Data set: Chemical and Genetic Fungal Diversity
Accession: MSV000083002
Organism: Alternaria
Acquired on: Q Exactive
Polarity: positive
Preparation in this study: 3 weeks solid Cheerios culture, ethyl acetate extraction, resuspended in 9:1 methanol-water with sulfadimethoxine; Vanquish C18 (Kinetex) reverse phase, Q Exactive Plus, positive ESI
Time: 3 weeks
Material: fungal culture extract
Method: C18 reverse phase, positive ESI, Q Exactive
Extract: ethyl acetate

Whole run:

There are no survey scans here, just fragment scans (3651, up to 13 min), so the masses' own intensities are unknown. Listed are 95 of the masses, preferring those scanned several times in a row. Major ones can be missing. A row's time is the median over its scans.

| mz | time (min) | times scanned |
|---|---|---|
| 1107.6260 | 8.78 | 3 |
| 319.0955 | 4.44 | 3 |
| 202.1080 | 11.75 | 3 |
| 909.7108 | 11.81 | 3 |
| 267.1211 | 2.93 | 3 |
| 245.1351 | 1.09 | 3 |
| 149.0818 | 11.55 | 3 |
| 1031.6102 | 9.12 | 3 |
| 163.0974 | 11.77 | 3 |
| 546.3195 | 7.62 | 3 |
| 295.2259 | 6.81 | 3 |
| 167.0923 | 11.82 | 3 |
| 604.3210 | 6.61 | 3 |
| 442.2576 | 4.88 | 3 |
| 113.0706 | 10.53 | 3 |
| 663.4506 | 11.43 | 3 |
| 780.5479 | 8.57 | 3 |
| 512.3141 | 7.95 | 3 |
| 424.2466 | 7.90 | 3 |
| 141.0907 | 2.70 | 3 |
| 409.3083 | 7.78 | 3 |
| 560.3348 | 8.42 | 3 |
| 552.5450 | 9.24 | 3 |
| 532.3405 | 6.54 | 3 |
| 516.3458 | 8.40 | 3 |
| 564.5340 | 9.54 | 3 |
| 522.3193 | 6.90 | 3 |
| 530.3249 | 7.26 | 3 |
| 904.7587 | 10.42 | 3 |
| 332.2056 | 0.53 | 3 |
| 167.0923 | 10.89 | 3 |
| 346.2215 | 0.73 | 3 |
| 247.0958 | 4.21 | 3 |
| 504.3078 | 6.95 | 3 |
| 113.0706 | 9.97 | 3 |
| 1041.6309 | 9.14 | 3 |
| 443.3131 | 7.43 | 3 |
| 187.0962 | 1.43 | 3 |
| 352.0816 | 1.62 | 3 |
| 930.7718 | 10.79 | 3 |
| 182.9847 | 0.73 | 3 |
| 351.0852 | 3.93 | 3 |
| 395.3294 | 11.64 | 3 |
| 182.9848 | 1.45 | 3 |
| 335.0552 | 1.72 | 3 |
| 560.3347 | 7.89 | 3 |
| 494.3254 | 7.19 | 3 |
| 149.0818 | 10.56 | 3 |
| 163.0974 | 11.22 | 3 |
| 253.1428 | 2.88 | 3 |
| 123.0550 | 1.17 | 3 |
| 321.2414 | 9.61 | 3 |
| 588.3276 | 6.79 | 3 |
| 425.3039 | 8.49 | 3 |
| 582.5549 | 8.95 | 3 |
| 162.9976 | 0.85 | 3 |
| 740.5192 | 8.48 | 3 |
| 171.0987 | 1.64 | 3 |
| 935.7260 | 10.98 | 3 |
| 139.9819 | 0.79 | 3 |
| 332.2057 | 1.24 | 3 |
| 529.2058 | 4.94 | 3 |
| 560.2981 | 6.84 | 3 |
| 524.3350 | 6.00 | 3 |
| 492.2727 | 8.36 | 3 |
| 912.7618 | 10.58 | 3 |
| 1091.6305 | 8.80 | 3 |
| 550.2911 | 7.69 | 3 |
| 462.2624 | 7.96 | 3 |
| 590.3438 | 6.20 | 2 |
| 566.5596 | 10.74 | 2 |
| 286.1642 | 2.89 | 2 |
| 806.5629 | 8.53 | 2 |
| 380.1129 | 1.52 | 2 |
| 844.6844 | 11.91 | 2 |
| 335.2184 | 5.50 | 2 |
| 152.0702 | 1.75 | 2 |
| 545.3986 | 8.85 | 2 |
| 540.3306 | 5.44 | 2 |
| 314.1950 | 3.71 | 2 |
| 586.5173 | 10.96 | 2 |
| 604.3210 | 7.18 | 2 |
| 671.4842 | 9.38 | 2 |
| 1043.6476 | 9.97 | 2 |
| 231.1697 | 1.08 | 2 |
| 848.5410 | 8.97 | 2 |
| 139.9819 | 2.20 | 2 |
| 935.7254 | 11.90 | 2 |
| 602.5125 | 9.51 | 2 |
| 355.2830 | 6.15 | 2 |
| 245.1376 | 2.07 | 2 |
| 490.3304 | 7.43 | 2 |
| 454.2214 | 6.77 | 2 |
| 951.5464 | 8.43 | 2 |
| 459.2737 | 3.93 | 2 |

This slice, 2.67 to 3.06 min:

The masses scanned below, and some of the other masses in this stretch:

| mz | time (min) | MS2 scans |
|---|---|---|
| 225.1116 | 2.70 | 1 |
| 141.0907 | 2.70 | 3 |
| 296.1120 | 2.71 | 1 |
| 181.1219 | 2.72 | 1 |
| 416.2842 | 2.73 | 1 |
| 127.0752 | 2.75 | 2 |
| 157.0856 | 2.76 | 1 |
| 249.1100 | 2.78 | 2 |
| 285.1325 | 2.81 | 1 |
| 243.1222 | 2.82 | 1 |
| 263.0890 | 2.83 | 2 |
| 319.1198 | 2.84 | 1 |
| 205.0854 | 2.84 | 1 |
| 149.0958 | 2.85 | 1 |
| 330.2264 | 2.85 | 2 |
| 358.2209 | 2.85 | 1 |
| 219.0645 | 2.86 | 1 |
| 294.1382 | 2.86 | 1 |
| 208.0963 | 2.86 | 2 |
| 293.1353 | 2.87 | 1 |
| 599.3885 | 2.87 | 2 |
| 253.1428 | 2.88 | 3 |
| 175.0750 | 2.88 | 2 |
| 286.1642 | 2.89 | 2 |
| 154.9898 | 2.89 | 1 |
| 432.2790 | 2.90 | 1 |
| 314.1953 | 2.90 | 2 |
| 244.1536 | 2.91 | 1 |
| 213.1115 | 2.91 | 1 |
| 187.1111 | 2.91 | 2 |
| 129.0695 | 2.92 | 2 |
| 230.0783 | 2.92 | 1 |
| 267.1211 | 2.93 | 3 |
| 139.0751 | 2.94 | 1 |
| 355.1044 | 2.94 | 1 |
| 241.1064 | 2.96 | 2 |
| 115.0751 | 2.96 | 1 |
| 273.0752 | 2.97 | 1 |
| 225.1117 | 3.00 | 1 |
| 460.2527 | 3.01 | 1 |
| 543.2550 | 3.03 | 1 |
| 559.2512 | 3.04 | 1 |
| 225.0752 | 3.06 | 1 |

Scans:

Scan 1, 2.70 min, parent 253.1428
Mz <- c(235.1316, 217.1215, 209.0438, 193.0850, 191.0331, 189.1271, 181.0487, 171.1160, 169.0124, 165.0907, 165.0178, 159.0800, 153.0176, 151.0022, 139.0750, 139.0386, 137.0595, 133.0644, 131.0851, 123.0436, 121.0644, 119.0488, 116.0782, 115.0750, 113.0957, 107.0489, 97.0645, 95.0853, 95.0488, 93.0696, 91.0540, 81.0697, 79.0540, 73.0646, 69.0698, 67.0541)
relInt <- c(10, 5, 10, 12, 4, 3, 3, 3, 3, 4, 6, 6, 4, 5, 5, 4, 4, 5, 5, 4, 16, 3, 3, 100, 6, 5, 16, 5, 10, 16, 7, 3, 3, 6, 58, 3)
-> Ion formula C14H21O4+; adduct and structure open.
Peak assignments: m/z 69.0698 C5H9+; m/z 73.0646 C4H9O+; m/z 91.0540 C7H7+; m/z 93.0696 C7H9+; m/z 95.0488 C6H7O+; m/z 95.0853 C7H11+; m/z 97.0645 C6H9O+; m/z 107.0489 C7H7O+; m/z 113.0957 C7H13O+; m/z 115.0750 C6H11O2+; m/z 121.0644 C8H9O+; m/z 123.0436 C7H7O2+; m/z 131.0851 C10H11+; m/z 133.0644 C9H9O+; m/z 137.0595 C8H9O2+; m/z 139.0386 C7H7O3+; m/z 139.0750 C8H11O2+; m/z 159.0800 C11H11O+; m/z 193.0850 C11H13O3+ (C3H8O lost); m/z 217.1215 C14H17O2+ (2 H2O lost); m/z 235.1316 C14H19O3+ (H2O lost)

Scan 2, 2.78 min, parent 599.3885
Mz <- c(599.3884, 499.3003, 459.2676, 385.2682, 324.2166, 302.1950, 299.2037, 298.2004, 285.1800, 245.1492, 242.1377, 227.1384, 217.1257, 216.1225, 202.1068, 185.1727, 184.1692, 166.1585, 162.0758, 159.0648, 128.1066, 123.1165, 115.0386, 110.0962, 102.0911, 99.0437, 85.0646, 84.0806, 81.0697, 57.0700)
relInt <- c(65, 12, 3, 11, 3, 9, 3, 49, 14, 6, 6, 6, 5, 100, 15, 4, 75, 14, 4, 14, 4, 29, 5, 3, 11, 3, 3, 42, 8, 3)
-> Ion formula probably C31H55N2O9+.
Peak assignments: m/z 81.0697 C6H9+; m/z 84.0806 C5H10N+; m/z 102.0911 C5H12NO+; m/z 115.0386 C5H7O3+; m/z 123.1165 C9H15+; m/z 128.1066 C7H14NO+; m/z 159.0648 C7H11O4+; m/z 166.1585 C11H20N+; m/z 184.1692 C11H22NO+; m/z 202.1068 C9H16NO4+; m/z 216.1225 C10H18NO4+; m/z 227.1384 C11H19N2O3+; m/z 242.1377 C12H20NO4+; m/z 245.1492 C11H21N2O4+; m/z 285.1800 C14H25N2O4+; m/z 298.2004 C16H28NO4+; m/z 302.1950 C15H28NO5+; m/z 385.2682 C20H37N2O5+; m/z 499.3003 C25H43N2O8+; m/z 599.3884 precursor

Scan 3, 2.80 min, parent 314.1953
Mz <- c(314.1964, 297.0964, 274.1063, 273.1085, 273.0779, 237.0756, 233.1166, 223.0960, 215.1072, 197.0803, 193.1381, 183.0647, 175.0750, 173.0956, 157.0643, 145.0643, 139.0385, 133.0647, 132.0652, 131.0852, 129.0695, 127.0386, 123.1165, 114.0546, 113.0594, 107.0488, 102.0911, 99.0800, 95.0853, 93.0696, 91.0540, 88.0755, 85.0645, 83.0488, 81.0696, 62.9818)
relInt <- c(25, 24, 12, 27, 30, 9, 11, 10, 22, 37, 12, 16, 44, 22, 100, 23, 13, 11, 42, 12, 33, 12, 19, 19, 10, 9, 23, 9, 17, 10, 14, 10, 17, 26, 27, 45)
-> Ion formula probably C16H28NO5+. This scan alone may not settle the call.
Peak assignments: m/z 81.0696 C6H9+; m/z 83.0488 C5H7O+; m/z 85.0645 C5H9O+; m/z 91.0540 C7H7+; m/z 93.0696 C7H9+; m/z 95.0853 C7H11+; m/z 99.0800 C6H11O+; m/z 107.0488 C7H7O+; m/z 113.0594 C6H9O2+; m/z 123.1165 C9H15+; m/z 127.0386 C6H7O3+; m/z 129.0695 C10H9+; m/z 131.0852 C10H11+; m/z 133.0647 C9H9O+; m/z 139.0385 C7H7O3+; m/z 145.0643 C10H9O+; m/z 157.0643 C11H9O+; m/z 183.0647 C9H11O4+; m/z 197.0803 C10H13O4+; m/z 233.1166 C14H17O3+; m/z 314.1964 precursor

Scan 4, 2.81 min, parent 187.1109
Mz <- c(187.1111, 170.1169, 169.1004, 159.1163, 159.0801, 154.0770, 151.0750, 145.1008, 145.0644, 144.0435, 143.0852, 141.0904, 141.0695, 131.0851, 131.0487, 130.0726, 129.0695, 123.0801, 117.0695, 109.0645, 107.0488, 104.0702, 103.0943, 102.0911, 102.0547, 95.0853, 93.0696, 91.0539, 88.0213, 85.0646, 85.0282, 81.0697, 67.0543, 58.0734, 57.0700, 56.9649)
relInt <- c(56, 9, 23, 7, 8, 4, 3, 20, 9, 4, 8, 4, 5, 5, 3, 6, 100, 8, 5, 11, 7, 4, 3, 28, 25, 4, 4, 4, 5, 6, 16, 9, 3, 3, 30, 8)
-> Ion formula C13H15O+; adduct and structure open.
Peak assignments: m/z 57.0700 C4H9+; m/z 81.0697 C6H9+; m/z 85.0646 C5H9O+; m/z 91.0539 C7H7+ (C6H8O lost); m/z 107.0488 C7H7O+ (C6H8 lost); m/z 109.0645 C7H9O+ (C6H6 lost); m/z 117.0695 C9H9+ (C4H6O lost); m/z 123.0801 C8H11O+ (C5H4 lost); m/z 129.0695 C10H9+ (C3H6O lost); m/z 131.0851 C10H11+ (C3H4O lost); m/z 141.0695 C11H9+ (C2H6O lost); m/z 143.0852 C11H11+ (C2H4O lost); m/z 145.0644 C10H9O+ (C3H6 lost); m/z 145.1008 C11H13+ (C2H2O lost); m/z 159.0801 C11H11O+ (C2H4 lost); m/z 159.1163 C12H15+ (CO lost); m/z 169.1004 C13H13+ (H2O lost); m/z 187.1111 precursor

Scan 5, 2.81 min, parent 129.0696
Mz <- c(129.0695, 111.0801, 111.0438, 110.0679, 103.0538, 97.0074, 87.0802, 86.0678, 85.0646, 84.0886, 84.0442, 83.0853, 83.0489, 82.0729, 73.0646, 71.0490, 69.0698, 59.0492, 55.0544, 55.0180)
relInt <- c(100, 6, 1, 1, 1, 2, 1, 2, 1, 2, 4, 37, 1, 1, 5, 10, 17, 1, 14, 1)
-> Ion formula C10H9+; adduct and structure open.

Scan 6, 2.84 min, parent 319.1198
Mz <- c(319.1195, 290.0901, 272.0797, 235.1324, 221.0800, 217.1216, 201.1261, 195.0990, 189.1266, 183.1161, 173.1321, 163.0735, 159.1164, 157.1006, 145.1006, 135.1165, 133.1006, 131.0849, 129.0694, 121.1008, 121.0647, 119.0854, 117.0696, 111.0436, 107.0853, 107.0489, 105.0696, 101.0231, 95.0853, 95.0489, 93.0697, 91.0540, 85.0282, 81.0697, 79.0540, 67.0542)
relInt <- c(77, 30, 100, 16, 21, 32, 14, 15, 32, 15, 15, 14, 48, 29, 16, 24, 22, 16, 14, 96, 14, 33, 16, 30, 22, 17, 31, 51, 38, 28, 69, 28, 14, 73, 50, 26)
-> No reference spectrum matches. No confident formula. Small ions: 173.1321 C13H17+, 159.1164 C12H15+, 157.1006 C12H13+, 145.1006 C11H13+, 135.1165 C10H15+, 131.0849 C10H11+, 129.0694 C10H9+, 121.0647 C8H9O+, 119.0854 C9H11+, 117.0696 C9H9+, 111.0436 C6H7O2+, 107.0853 C8H11+, 107.0489 C7H7O+, 105.0696 C8H9+, 101.0231 C4H5O3+, 95.0853 C7H11+, 95.0489 C6H7O+, 93.0697 C7H9+, 91.0540 C7H7+, 85.0282 C4H5O2+, 81.0697 C6H9+, 79.0540 C6H7+, 67.0542 C5H7+.

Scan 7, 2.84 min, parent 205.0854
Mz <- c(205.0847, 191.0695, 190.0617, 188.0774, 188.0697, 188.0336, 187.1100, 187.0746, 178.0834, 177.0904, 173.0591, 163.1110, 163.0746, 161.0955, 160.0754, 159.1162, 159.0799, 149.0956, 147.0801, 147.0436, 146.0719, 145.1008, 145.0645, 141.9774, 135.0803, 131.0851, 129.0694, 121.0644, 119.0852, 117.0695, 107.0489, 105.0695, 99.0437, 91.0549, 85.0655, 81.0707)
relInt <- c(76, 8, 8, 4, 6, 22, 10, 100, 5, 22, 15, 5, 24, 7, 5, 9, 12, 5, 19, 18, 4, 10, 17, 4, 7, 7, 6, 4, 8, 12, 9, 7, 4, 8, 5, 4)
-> Ion formula C12H13O3+; adduct and structure open.
Peak assignments: m/z 81.0707 C6H9+; m/z 85.0655 C5H9O+; m/z 91.0549 C7H7+; m/z 99.0437 C5H7O2+; m/z 105.0695 C8H9+; m/z 107.0489 C7H7O+ (C5H6O2 lost); m/z 117.0695 C9H9+ (C3H4O3 lost); m/z 119.0852 C9H11+ (C3H2O3 lost); m/z 121.0644 C8H9O+ (C4H4O2 lost); m/z 129.0694 C10H9+ (C2H4O3 lost); m/z 131.0851 C10H11+ (C2H2O3 lost); m/z 135.0803 C9H11O+ (C3H2O2 lost); m/z 145.0645 C10H9O+ (C2H4O2 lost); m/z 147.0436 C9H7O2+ (C3H6O lost); m/z 147.0801 C10H11O+ (C2H2O2 lost); m/z 149.0956 C10H13O+ (C2O2 lost); m/z 159.0799 C11H11O+ (CH2O2 lost); m/z 161.0955 C11H13O+ (CO2 lost); m/z 163.0746 C10H11O2+ (C2H2O lost); m/z 173.0591 C11H9O2+ (CH4O lost); m/z 177.0904 C11H13O2+ (CO lost); m/z 187.0746 C12H11O2+ (H2O lost); m/z 191.0695 C11H11O3+ (CH2 lost); m/z 205.0847 precursor

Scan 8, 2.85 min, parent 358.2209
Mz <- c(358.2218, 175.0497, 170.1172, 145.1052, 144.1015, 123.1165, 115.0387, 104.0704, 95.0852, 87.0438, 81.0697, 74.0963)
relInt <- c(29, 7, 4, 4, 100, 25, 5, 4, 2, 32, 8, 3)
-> C18H32NO6+; most likely C18H31NO6 as [M+H]+. No structure assigned.
Peak assignments: m/z 81.0697 C6H9+; m/z 87.0438 C4H7O2+; m/z 115.0387 C5H7O3+; m/z 123.1165 C9H15+; m/z 144.1015 C7H14NO2+; m/z 358.2218 precursor

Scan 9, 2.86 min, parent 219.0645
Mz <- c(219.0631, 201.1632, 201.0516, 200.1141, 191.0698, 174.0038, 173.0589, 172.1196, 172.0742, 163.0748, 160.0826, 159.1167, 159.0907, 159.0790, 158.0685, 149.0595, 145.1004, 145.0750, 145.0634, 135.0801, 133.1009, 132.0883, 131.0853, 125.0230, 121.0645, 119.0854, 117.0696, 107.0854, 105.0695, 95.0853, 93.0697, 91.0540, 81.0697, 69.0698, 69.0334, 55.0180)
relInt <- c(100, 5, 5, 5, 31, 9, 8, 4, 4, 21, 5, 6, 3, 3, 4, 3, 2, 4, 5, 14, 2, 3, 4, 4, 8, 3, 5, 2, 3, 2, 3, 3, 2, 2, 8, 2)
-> Ion formula C12H11O4+; adduct and structure open.
Peak assignments: m/z 55.0180 C3H3O+; m/z 69.0334 C4H5O+; m/z 91.0540 C7H7+; m/z 105.0695 C8H9+; m/z 117.0696 C9H9+; m/z 119.0854 C9H11+ (C3O4 lost); m/z 121.0645 C8H9O+ (C4H2O3 lost); m/z 125.0230 C6H5O3+ (C6H6O lost); m/z 131.0853 C10H11+ (C2O4 lost); m/z 135.0801 C9H11O+ (C3O3 lost); m/z 149.0595 C9H9O2+ (C3H2O2 lost); m/z 163.0748 C10H11O2+ (C2O2 lost); m/z 173.0589 C11H9O2+ (CH2O2 lost); m/z 191.0698 C11H11O3+ (CO lost); m/z 219.0631 precursor
Chance of each structure for C12H10O4 [M+H]+: Inotilone, CC1=CC(=O)C(=Cc2ccc(O)c(O)c2)O1: 0.07; 4,7-dihydroxy-3,8-dimethylnaphthalene-1,2-dione, CC1=C(O)c2ccc(O)c(C)c2C(=O)C1=O: 0.04; none of these: 0.89

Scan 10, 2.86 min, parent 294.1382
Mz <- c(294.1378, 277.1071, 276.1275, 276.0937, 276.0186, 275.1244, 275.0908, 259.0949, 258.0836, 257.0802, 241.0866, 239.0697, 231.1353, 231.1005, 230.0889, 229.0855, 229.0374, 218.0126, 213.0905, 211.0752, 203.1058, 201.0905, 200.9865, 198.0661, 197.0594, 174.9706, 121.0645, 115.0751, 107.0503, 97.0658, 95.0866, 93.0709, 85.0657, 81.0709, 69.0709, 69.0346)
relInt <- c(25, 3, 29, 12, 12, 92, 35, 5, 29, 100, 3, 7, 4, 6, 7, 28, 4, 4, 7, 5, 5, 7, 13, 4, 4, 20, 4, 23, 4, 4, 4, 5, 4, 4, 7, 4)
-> Ion formula C14H22NaO5+; adduct and structure open. What was isolated is the M+1 isotope of that ion.

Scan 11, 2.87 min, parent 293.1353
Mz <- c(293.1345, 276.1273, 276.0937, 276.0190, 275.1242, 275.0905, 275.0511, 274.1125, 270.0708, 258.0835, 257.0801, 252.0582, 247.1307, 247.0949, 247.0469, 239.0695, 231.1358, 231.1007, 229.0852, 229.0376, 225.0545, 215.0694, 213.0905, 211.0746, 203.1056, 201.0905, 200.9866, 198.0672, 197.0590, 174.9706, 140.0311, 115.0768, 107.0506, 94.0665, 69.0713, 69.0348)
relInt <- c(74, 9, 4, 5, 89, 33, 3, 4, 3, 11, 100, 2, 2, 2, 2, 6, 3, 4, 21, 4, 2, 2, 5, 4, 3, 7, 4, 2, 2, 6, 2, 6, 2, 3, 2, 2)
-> C14H22NaO5+; most likely C14H22O5 as [M+Na]+. No structure assigned.

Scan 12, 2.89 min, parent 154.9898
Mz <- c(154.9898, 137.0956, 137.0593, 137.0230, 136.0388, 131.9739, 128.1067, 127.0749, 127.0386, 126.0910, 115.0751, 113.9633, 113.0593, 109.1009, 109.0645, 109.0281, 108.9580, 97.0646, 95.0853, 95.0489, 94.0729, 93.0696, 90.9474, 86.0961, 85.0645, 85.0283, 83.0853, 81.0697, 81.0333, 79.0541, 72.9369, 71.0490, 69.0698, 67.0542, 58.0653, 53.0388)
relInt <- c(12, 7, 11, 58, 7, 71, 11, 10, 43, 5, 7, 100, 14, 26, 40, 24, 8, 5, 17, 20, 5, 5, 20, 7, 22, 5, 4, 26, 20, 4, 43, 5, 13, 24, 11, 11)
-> Likely iron adduct ion: FeC4H7N2O+.

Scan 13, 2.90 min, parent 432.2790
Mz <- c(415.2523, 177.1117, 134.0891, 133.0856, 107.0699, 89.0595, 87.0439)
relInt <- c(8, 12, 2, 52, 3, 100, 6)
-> Likely Nonaethylene glycol, OCCOCCOCCOCCOCCOCCOCCOCCOCCO (C18H38O10, [M+NH4]+). Likely class: Organooxygen compounds.
Peak assignments: m/z 87.0439 C4H7O2+; m/z 89.0595 C4H9O2+ (*CCOCCO); m/z 177.1117 C8H17O4+ (*CCOCCOCCOCCO); m/z 415.2523 C18H39O10+ (NH3 lost)
Chance of each structure for C18H38O10 [M+NH4]+: Nonaethylene glycol, OCCOCCOCCOCCOCCOCCOCCOCCOCCO: 0.88; none of these: 0.12

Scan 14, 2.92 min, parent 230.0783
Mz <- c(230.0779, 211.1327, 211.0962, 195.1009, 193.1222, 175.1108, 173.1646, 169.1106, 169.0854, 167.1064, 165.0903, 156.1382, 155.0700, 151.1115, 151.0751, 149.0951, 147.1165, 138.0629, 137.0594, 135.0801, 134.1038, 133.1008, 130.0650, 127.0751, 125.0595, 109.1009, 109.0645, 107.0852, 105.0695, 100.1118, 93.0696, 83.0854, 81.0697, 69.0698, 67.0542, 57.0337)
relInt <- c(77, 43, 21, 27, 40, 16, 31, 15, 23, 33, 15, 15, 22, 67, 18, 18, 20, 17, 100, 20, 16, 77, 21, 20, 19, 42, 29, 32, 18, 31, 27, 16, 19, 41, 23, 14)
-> [M+Na]+ of C11H13NO3; best candidate, uncertain: N-acetylphenylalanine, CC(=O)NC(Cc1ccccc1)C(=O)O. Likely class: Carboxylic acids and derivatives. This ion alone may not settle the call.
Peak assignments: m/z 57.0337 C3H5O+; m/z 67.0542 C5H7+; m/z 69.0698 C5H9+; m/z 81.0697 C6H9+; m/z 83.0854 C6H11+; m/z 93.0696 C7H9+; m/z 105.0695 C8H9+; m/z 107.0852 C8H11+; m/z 109.0645 C7H9O+; m/z 109.1009 C8H13+; m/z 125.0595 C7H9O2+; m/z 127.0751 C7H11O2+; m/z 130.0650 C9H8N+; m/z 135.0801 C9H11O+ (C2H2NNaO2 lost); m/z 137.0594 C8H9O2+ (C3H4NNaO lost); m/z 149.0951 C10H13O+ (CNNaO2 lost); m/z 151.0751 C9H11O2+ (C2H2NNaO lost); m/z 155.0700 C8H11O3+ (C3H2NNa lost); m/z 165.0903 C10H13O2+ (CNNaO lost); m/z 230.0779 precursor

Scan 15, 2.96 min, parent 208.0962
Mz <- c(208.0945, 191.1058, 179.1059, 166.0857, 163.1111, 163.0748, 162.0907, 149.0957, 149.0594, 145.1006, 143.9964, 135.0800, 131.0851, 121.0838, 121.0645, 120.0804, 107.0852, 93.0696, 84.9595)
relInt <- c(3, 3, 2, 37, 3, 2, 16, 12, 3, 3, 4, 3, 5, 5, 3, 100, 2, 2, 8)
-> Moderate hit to N-acetylphenylalanine, CC(=O)NC(Cc1ccccc1)C(=O)O; C11H13NO3 as [M+H]+. The formula is firmer than the structure. Compound class: Organic acids and derivatives > Carboxylic acids and derivatives.
Peak assignments: m/z 120.0804 C8H10N+ (C3H4O3 lost); m/z 149.0594 C9H9O2+ (C2H5NO lost); m/z 162.0907 C10H12NO+ (CH2O2 lost); m/z 166.0857 C9H12NO2+ (C2H2O lost); m/z 208.0945 precursor

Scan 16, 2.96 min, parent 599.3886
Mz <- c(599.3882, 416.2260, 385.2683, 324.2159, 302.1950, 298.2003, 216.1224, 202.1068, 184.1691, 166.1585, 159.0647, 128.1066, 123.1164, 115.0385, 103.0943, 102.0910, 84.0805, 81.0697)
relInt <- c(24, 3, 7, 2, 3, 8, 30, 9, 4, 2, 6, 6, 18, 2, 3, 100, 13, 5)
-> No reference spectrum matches. Candidate ion formulas, none certain: C31H55N2O9+ 0.60. Under C31H55N2O9+: assigned product ions: 385.2683 C20H37N2O5+, 298.2003 C16H28NO4+, 216.1224 C10H18NO4+, 202.1068 C9H16NO4+, 184.1691 C11H22NO+, 159.0647 C7H11O4+, 128.1066 C7H14NO+, 123.1164 C9H15+, 102.0910 C5H12NO+, 84.0805 C5H10N+, 81.0697 C6H9+.

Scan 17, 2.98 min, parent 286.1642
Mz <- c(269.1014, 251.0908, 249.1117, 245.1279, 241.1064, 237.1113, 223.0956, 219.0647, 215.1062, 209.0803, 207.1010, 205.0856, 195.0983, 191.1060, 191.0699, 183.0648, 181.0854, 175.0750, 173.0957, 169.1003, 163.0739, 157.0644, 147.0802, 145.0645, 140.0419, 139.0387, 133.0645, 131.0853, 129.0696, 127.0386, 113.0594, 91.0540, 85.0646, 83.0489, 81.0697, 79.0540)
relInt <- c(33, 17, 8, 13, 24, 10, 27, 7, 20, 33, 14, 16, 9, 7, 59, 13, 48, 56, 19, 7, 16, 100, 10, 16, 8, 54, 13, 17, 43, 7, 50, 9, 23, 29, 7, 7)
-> C14H24NO5+; most likely C14H20O5 as [M+NH4]+. No structure assigned.
Peak assignments: m/z 79.0540 C6H7+; m/z 81.0697 C6H9+; m/z 83.0489 C5H7O+; m/z 85.0646 C5H9O+; m/z 91.0540 C7H7+; m/z 113.0594 C6H9O2+; m/z 127.0386 C6H7O3+; m/z 129.0696 C10H9+; m/z 131.0853 C10H11+; m/z 133.0645 C9H9O+; m/z 139.0387 C7H7O3+; m/z 145.0645 C10H9O+; m/z 147.0802 C10H11O+; m/z 157.0644 C11H9O+; m/z 169.1003 C13H13+; m/z 173.0957 C12H13O+; m/z 175.0750 C11H11O2+; m/z 181.0854 C10H13O3+; m/z 183.0648 C9H11O4+; m/z 191.0699 C11H11O3+; m/z 191.1060 C12H15O2+; m/z 205.0856 C12H13O3+; m/z 207.1010 C12H15O3+; m/z 209.0803 C11H13O4+; m/z 215.1062 C14H15O2+; m/z 223.0956 C12H15O4+; m/z 237.1113 C13H17O4+; m/z 241.1064 C12H17O5+ (C2H7N lost)

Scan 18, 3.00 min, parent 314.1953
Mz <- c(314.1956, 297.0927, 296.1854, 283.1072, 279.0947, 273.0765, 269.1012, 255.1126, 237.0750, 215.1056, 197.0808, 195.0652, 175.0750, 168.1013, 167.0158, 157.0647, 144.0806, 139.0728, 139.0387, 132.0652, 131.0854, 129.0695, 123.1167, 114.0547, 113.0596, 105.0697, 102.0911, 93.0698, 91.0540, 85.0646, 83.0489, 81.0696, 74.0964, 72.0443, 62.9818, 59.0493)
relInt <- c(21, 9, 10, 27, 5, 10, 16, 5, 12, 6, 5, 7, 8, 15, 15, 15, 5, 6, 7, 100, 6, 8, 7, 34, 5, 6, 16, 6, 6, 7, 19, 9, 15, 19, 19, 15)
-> Ion formula probably C16H28NO5+.
Peak assignments: m/z 59.0493 C3H7O+; m/z 72.0443 C3H6NO+; m/z 74.0964 C4H12N+; m/z 81.0696 C6H9+; m/z 83.0489 C5H7O+; m/z 85.0646 C5H9O+; m/z 91.0540 C7H7+; m/z 93.0698 C7H9+; m/z 102.0911 C5H12NO+; m/z 105.0697 C8H9+; m/z 113.0596 C6H9O2+; m/z 114.0547 C5H8NO2+; m/z 123.1167 C9H15+; m/z 129.0695 C10H9+; m/z 131.0854 C10H11+; m/z 132.0652 C5H10NO3+; m/z 139.0387 C7H7O3+; m/z 144.0806 C10H10N+; m/z 157.0647 C11H9O+; m/z 168.1013 C9H14NO2+; m/z 197.0808 C10H13O4+; m/z 215.1056 C14H15O2+; m/z 296.1854 C16H26NO4+ (H2O lost); m/z 314.1956 precursor

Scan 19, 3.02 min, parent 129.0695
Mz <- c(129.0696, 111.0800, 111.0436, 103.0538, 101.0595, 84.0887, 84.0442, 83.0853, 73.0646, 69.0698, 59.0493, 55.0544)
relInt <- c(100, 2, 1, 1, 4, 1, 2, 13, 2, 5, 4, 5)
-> Ion formula C10H9+; adduct and structure open.

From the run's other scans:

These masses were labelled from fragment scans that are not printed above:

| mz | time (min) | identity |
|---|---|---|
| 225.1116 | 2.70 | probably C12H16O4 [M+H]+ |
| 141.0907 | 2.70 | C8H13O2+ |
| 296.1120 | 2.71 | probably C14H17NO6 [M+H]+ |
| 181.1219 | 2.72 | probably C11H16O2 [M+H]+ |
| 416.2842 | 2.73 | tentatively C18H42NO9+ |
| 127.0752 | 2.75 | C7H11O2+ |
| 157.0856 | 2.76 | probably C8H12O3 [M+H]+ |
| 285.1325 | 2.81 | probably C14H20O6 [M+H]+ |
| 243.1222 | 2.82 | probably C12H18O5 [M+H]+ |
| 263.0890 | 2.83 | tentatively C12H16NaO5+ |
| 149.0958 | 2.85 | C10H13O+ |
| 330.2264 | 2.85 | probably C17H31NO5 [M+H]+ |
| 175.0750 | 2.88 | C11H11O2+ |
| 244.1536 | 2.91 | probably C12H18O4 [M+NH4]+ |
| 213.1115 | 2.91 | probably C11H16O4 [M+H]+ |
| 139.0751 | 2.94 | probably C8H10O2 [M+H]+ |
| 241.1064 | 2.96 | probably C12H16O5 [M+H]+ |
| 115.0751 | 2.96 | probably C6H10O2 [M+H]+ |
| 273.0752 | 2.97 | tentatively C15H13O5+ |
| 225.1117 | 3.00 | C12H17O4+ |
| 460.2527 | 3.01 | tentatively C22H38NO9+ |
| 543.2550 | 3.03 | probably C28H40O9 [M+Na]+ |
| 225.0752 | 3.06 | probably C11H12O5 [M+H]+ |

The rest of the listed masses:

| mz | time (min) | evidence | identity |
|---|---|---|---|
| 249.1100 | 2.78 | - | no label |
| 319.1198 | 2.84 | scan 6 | no label |
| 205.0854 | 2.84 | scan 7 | C12H13O3+ |
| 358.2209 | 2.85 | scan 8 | probably C18H31NO6 [M+H]+ |
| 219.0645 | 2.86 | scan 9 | C12H11O4+ |
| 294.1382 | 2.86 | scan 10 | perhaps an isotope peak of C14H22NaO5+ |
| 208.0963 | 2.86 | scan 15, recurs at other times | tentatively N-acetylphenylalanine or an isomer, C11H13NO3 [M+H]+ (perhaps background, or a peak's tail) |
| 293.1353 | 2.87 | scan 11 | probably C14H22O5 [M+Na]+ |
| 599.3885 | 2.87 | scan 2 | tentatively C31H55N2O9+ |
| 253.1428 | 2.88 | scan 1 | C14H21O4+ |
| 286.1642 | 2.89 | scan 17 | probably C14H20O5 [M+NH4]+ |
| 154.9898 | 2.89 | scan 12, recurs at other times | probably an iron adduct ion (perhaps background, or a peak's tail) |
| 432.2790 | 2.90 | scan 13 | likely Nonaethylene glycol, C18H38O10 [M+NH4]+, usually a lab contaminant |
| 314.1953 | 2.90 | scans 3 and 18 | tentatively C16H28NO5+ |
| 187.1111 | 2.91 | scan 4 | C13H15O+ |
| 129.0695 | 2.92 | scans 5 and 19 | probably C10H9+ |
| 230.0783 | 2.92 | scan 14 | tentatively N-acetylphenylalanine, C11H13NO3 [M+Na]+ |
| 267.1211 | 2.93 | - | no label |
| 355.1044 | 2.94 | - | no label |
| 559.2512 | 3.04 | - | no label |